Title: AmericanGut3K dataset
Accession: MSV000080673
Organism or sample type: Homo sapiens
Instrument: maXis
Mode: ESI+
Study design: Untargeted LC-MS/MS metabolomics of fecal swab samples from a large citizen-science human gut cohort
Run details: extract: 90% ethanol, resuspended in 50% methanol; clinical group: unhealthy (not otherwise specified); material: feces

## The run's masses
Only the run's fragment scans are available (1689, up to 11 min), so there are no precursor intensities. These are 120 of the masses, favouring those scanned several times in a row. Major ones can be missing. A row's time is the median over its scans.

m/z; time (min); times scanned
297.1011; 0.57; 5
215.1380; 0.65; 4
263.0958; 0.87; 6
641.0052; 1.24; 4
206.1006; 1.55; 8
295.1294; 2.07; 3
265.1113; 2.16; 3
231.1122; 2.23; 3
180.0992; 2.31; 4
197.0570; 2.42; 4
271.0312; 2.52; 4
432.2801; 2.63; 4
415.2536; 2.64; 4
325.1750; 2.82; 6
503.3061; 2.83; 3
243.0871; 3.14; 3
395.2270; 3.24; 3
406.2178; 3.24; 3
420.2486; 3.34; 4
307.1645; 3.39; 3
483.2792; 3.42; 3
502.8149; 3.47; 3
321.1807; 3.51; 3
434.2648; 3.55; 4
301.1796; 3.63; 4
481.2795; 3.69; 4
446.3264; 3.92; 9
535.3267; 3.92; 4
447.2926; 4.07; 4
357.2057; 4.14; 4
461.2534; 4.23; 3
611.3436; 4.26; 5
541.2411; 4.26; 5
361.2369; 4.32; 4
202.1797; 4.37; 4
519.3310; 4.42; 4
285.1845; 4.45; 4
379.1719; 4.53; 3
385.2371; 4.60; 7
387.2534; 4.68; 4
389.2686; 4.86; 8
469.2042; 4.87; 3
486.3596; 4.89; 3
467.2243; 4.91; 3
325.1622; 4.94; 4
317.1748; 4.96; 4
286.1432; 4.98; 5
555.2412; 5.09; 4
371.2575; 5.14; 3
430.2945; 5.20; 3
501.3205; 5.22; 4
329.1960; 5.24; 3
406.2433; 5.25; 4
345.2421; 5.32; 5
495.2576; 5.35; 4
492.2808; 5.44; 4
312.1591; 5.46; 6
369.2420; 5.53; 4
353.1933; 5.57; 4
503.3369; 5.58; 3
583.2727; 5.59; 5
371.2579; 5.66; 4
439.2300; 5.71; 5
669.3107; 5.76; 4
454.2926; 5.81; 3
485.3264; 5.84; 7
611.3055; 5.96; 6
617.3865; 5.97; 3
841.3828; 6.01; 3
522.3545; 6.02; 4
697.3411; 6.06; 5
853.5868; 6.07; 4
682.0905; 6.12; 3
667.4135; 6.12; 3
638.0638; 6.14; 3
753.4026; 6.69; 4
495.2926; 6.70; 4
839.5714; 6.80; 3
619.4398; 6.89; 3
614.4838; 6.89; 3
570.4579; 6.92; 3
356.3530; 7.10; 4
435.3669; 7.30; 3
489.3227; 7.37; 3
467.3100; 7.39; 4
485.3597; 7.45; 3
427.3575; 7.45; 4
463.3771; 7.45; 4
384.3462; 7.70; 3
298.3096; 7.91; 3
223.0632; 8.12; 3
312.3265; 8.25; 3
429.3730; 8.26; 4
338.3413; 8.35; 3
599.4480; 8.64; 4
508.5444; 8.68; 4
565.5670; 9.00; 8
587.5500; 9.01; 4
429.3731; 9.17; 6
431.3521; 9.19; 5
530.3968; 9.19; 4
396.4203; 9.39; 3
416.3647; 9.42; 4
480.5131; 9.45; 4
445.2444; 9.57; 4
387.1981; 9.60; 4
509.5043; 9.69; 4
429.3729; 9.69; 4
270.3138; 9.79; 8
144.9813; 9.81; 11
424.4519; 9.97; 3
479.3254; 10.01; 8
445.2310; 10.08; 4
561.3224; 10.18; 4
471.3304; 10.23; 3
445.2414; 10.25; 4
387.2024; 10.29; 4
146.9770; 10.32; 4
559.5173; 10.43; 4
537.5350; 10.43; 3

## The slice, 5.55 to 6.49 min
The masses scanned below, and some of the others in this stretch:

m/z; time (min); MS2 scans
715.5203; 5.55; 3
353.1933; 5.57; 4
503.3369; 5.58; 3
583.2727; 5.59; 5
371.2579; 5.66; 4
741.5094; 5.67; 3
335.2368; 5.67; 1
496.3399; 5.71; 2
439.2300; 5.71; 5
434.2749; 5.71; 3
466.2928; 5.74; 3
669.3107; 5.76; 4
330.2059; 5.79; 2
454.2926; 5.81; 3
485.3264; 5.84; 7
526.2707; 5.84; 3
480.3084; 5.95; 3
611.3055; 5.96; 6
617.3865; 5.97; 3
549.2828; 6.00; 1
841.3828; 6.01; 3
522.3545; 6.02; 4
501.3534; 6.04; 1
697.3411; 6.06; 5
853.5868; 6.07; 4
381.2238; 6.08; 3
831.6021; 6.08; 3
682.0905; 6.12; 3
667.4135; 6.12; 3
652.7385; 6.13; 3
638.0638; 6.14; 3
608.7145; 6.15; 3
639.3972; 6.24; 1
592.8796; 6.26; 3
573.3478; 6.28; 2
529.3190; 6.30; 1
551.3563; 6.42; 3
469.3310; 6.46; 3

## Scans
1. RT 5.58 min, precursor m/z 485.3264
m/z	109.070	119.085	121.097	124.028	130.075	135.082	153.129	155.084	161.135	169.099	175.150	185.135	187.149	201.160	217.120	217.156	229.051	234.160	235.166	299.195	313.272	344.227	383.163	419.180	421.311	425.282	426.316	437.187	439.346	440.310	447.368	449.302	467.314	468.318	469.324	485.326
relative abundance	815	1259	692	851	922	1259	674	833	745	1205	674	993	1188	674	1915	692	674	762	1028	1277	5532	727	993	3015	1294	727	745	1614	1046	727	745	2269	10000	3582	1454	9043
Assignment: The ion is C30H45O5+. Confidence 0.96.
Assigned peaks:
- 119.085 C9H11+
- 155.084 C12H11+
- 313.272 C19H37O3+
- 421.311 C29H41O2+ (CH2O2 + H2O lost)
- 449.302 C30H41O3+ (2 H2O lost)
- 467.314 C30H43O4+ (H2O lost)
- 485.326 precursor

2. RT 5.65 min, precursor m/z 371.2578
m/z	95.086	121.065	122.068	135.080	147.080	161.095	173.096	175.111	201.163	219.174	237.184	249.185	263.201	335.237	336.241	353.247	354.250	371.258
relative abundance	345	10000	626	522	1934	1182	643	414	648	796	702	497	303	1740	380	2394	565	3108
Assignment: The ion is C24H35O3+. Confidence 1.00. Class: Steroids and steroid derivatives.
Assigned peaks:
- 121.065 C8H9O+
- 135.080 C9H11O+
- 147.080 C10H11O+
- 161.095 C11H13O+
- 173.096 C12H13O+
- 175.111 C12H15O+
- 201.163 C15H21+
- 219.174 C15H23O+
- 237.184 C15H25O2+
- 249.185 C16H25O2+
- 335.237 C24H31O+ (2 H2O lost)
- 353.247 C24H33O2+ (H2O lost)
- 371.258 precursor

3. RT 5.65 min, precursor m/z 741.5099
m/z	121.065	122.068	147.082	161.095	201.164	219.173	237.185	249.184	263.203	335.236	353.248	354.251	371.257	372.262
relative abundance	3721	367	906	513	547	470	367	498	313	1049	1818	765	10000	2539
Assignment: The ion is C48H69O6+. Confidence 0.99.
Assigned peaks:
- 121.065 C8H9O+
- 161.095 C11H13O+
- 201.164 C15H21+
- 219.173 C15H23O+
- 249.184 C16H25O2+
- 335.236 C24H31O+
- 353.248 C24H33O2+
- 371.257 C24H35O3+

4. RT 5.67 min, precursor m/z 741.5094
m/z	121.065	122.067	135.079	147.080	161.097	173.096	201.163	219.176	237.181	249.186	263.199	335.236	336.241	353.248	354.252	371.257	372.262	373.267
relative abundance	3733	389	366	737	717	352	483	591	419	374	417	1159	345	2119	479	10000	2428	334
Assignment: The ion is C48H69O6+. Confidence 0.99.
Assigned peaks:
- 121.065 C8H9O+
- 147.080 C10H11O+
- 201.163 C15H21+
- 263.199 C17H27O2+
- 335.236 C24H31O+
- 353.248 C24H33O2+
- 371.257 C24H35O3+

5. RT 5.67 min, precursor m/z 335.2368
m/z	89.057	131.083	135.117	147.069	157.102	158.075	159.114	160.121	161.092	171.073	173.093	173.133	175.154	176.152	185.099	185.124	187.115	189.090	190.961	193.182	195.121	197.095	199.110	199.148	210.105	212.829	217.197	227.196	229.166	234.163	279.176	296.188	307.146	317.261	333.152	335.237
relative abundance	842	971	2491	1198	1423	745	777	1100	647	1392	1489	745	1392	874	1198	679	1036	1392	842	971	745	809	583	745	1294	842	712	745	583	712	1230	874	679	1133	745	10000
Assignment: Ion formula probably C24H31O+. This ion alone may not settle the call.

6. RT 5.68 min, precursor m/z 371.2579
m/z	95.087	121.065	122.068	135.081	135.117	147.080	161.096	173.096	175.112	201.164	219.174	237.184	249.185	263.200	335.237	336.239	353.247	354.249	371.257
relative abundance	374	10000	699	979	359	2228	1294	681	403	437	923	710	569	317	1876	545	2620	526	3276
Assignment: The ion is C24H35O3+. Confidence 1.00. Class: Steroids and steroid derivatives.
Assigned peaks:
- 121.065 C8H9O+
- 135.081 C9H11O+
- 147.080 C10H11O+
- 161.096 C11H13O+
- 173.096 C12H13O+
- 175.112 C12H15O+
- 201.164 C15H21+
- 219.174 C15H23O+
- 237.184 C15H25O2+
- 249.185 C16H25O2+
- 335.237 C24H31O+ (2 H2O lost)
- 353.247 C24H33O2+ (H2O lost)
- 371.257 precursor

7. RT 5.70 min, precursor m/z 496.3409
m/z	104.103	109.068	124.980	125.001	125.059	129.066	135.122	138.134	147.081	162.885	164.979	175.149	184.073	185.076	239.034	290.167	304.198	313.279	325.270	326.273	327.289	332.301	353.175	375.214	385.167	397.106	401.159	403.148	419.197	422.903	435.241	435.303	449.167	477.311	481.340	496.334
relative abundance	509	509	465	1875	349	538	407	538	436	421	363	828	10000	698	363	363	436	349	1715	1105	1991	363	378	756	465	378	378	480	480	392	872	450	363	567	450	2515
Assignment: The ion is C24H51NO7P+. Confidence 0.99. Class: Glycerophospholipids.
Assigned peaks:
- 147.081 C10H11O+
- 184.073 C5H15NO4P+
- 327.289 C20H39O3+
- 496.334 precursor

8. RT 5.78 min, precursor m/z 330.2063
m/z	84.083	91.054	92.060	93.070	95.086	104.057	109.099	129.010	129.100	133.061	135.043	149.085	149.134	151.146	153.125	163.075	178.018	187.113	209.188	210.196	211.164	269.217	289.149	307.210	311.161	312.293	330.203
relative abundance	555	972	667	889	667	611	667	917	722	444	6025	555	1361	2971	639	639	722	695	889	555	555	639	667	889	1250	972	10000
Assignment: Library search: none. Formula: undetermined. Low-mass fragments fit 95.086 C7H11+, 93.070 C7H9+, 91.054 C7H7+. Commonly read as 91.054 (benzyl or tropylium), though other structures fit.

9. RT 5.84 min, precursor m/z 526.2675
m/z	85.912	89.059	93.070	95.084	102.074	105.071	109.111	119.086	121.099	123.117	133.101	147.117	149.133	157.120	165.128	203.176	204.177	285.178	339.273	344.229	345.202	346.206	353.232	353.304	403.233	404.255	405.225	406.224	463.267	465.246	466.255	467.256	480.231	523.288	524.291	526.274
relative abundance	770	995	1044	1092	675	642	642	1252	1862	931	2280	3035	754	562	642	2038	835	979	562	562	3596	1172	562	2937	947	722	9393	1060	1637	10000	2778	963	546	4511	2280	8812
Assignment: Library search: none. Formula: undetermined. Low-mass fragments fit 165.128 C11H17O+, 149.133 C11H17+, 147.117 C11H15+, 133.101 C10H13+, 123.117 C9H15+, 119.086 C9H11+, 93.070 C7H9+, 89.059 C4H9O2+.

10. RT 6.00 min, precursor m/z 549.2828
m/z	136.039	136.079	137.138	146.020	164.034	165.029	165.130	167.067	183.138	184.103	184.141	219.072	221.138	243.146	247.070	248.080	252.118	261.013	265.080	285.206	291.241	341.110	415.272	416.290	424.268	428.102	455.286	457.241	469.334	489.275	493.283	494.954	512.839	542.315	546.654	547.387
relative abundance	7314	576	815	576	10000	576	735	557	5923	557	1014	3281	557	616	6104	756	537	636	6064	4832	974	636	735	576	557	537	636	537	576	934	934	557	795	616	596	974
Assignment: [M+H]+ of C28H40N2O9; a weak lead is Antimycin A, CCCCCCC1C(=O)OC(C)C(NC(=O)c2cccc(NC=O)c2O)C(=O)OC(C)C1OC(=O)CC(C)C or something close to it. Confidence 0.63.
Assigned peaks:
- 136.039 C7H6NO2+
- 164.034 C8H6NO3+
- 165.029 C7H5N2O3+
- 183.138 C11H19O2+
- 221.138 C10H21O5+
- 247.070 C12H11N2O4+
- 265.080 C12H13N2O5+
- 285.206 C16H29O4+
- 424.268 C23H38NO6+
- 457.241 C23H37O9+ (C5H4N2 lost)

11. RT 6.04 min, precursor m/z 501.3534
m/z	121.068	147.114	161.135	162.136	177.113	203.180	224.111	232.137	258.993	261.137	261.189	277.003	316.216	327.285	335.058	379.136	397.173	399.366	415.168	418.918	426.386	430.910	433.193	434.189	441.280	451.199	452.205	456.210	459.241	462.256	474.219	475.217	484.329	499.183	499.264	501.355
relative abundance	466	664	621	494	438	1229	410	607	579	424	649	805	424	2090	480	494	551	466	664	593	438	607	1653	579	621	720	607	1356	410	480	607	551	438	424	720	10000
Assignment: Ion formula probably C29H50NaO5+. This ion alone may not settle the call.

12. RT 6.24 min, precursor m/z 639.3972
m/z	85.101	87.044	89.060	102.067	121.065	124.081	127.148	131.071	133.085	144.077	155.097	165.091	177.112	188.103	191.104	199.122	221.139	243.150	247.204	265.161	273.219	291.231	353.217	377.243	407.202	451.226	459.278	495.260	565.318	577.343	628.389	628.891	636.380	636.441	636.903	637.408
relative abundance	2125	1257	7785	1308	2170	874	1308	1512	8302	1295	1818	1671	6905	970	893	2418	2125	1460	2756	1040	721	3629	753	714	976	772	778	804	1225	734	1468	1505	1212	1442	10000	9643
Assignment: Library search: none. Formula: undetermined. Low-mass fragments fit 131.071 C6H11O3+, 127.148 C9H19+, 89.060 C4H9O2+, 87.044 C4H7O2+, 85.101 C6H13+. Commonly read as 89.060 (polyethylene glycol unit), though other structures fit.

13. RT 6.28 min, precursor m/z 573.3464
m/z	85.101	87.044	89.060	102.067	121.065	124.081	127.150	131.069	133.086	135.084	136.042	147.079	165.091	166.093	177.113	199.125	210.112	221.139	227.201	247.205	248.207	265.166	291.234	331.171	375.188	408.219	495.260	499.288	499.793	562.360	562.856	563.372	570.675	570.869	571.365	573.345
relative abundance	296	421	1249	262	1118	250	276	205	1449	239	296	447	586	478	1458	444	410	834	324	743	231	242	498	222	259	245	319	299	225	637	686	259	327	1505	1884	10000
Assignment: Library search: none. Formula: undetermined. Low-mass fragments fit 133.086 C6H13O3+, 121.065 C8H9O+, 89.060 C4H9O2+, 87.044 C4H7O2+, 85.101 C6H13+. Commonly read as 133.086 (polyethylene glycol unit), 89.060 (polyethylene glycol unit), though other structures fit.

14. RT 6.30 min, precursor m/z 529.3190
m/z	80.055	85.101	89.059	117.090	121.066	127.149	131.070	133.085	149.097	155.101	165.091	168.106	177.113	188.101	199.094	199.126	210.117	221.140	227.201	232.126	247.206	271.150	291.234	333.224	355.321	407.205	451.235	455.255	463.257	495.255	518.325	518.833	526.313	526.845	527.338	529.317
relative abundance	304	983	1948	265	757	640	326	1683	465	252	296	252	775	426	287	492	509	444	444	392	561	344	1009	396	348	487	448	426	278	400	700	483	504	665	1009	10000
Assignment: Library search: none. Formula: undetermined. Low-mass fragments fit 131.070 C6H11O3+, 127.149 C9H19+, 89.059 C4H9O2+, 85.101 C6H13+. Commonly read as 89.059 (polyethylene glycol unit), though other structures fit.

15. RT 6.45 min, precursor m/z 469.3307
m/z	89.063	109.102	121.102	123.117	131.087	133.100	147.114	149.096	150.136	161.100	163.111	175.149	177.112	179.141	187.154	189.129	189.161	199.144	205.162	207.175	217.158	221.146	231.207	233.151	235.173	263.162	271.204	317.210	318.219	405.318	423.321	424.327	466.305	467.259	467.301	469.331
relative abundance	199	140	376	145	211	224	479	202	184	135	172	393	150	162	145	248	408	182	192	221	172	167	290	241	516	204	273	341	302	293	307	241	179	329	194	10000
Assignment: The ion is C30H45O4+.

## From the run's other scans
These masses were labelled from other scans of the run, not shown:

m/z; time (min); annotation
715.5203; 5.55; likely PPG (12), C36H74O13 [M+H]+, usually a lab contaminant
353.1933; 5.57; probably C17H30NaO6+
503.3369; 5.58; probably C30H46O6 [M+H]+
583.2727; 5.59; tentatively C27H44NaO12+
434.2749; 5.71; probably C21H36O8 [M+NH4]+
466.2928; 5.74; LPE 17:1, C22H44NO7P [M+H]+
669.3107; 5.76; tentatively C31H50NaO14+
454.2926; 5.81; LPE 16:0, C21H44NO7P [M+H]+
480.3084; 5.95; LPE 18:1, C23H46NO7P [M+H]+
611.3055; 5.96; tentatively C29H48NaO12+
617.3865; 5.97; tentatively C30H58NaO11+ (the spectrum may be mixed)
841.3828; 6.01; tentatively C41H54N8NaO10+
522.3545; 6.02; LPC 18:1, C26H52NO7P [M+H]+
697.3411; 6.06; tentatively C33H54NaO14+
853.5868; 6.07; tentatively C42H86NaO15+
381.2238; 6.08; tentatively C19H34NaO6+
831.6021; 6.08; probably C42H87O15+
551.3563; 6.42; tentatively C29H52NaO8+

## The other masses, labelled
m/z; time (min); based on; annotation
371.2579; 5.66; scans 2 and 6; C24H35O3+
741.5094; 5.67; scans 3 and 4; C48H69O6+
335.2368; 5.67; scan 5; tentatively C24H31O+
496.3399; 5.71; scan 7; C24H51NO7P+
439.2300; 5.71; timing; probably [M+Na]+ of the molecule that gives 434.2749 (C21H36O8)
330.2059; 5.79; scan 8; not assigned
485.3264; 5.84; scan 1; C30H45O5+
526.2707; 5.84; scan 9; not assigned
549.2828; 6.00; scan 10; tentatively Antimycin A or an isomer, C28H40N2O9 [M+H]+
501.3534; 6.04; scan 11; tentatively C29H50NaO5+
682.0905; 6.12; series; probably an ethoxylated polymer, in a series 44.026 Da apart in neutral mass
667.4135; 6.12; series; probably an ethoxylated polymer, in a series 44.026 Da apart in neutral mass
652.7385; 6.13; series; probably an ethoxylated polymer, in a series 44.026 Da apart in neutral mass
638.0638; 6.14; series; probably an ethoxylated polymer, in a series 44.026 Da apart in neutral mass
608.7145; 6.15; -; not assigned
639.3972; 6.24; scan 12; not assigned
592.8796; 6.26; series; probably an ethoxylated polymer, in a series 44.026 Da apart in neutral mass
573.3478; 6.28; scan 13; not assigned
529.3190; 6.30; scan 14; not assigned
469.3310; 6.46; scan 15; probably C30H45O4+

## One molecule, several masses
- At 5.71 min, 2 masses probably come from one molecule, C21H36O8: 434.2749 [M+NH4]+ and 439.2300 [M+Na]+.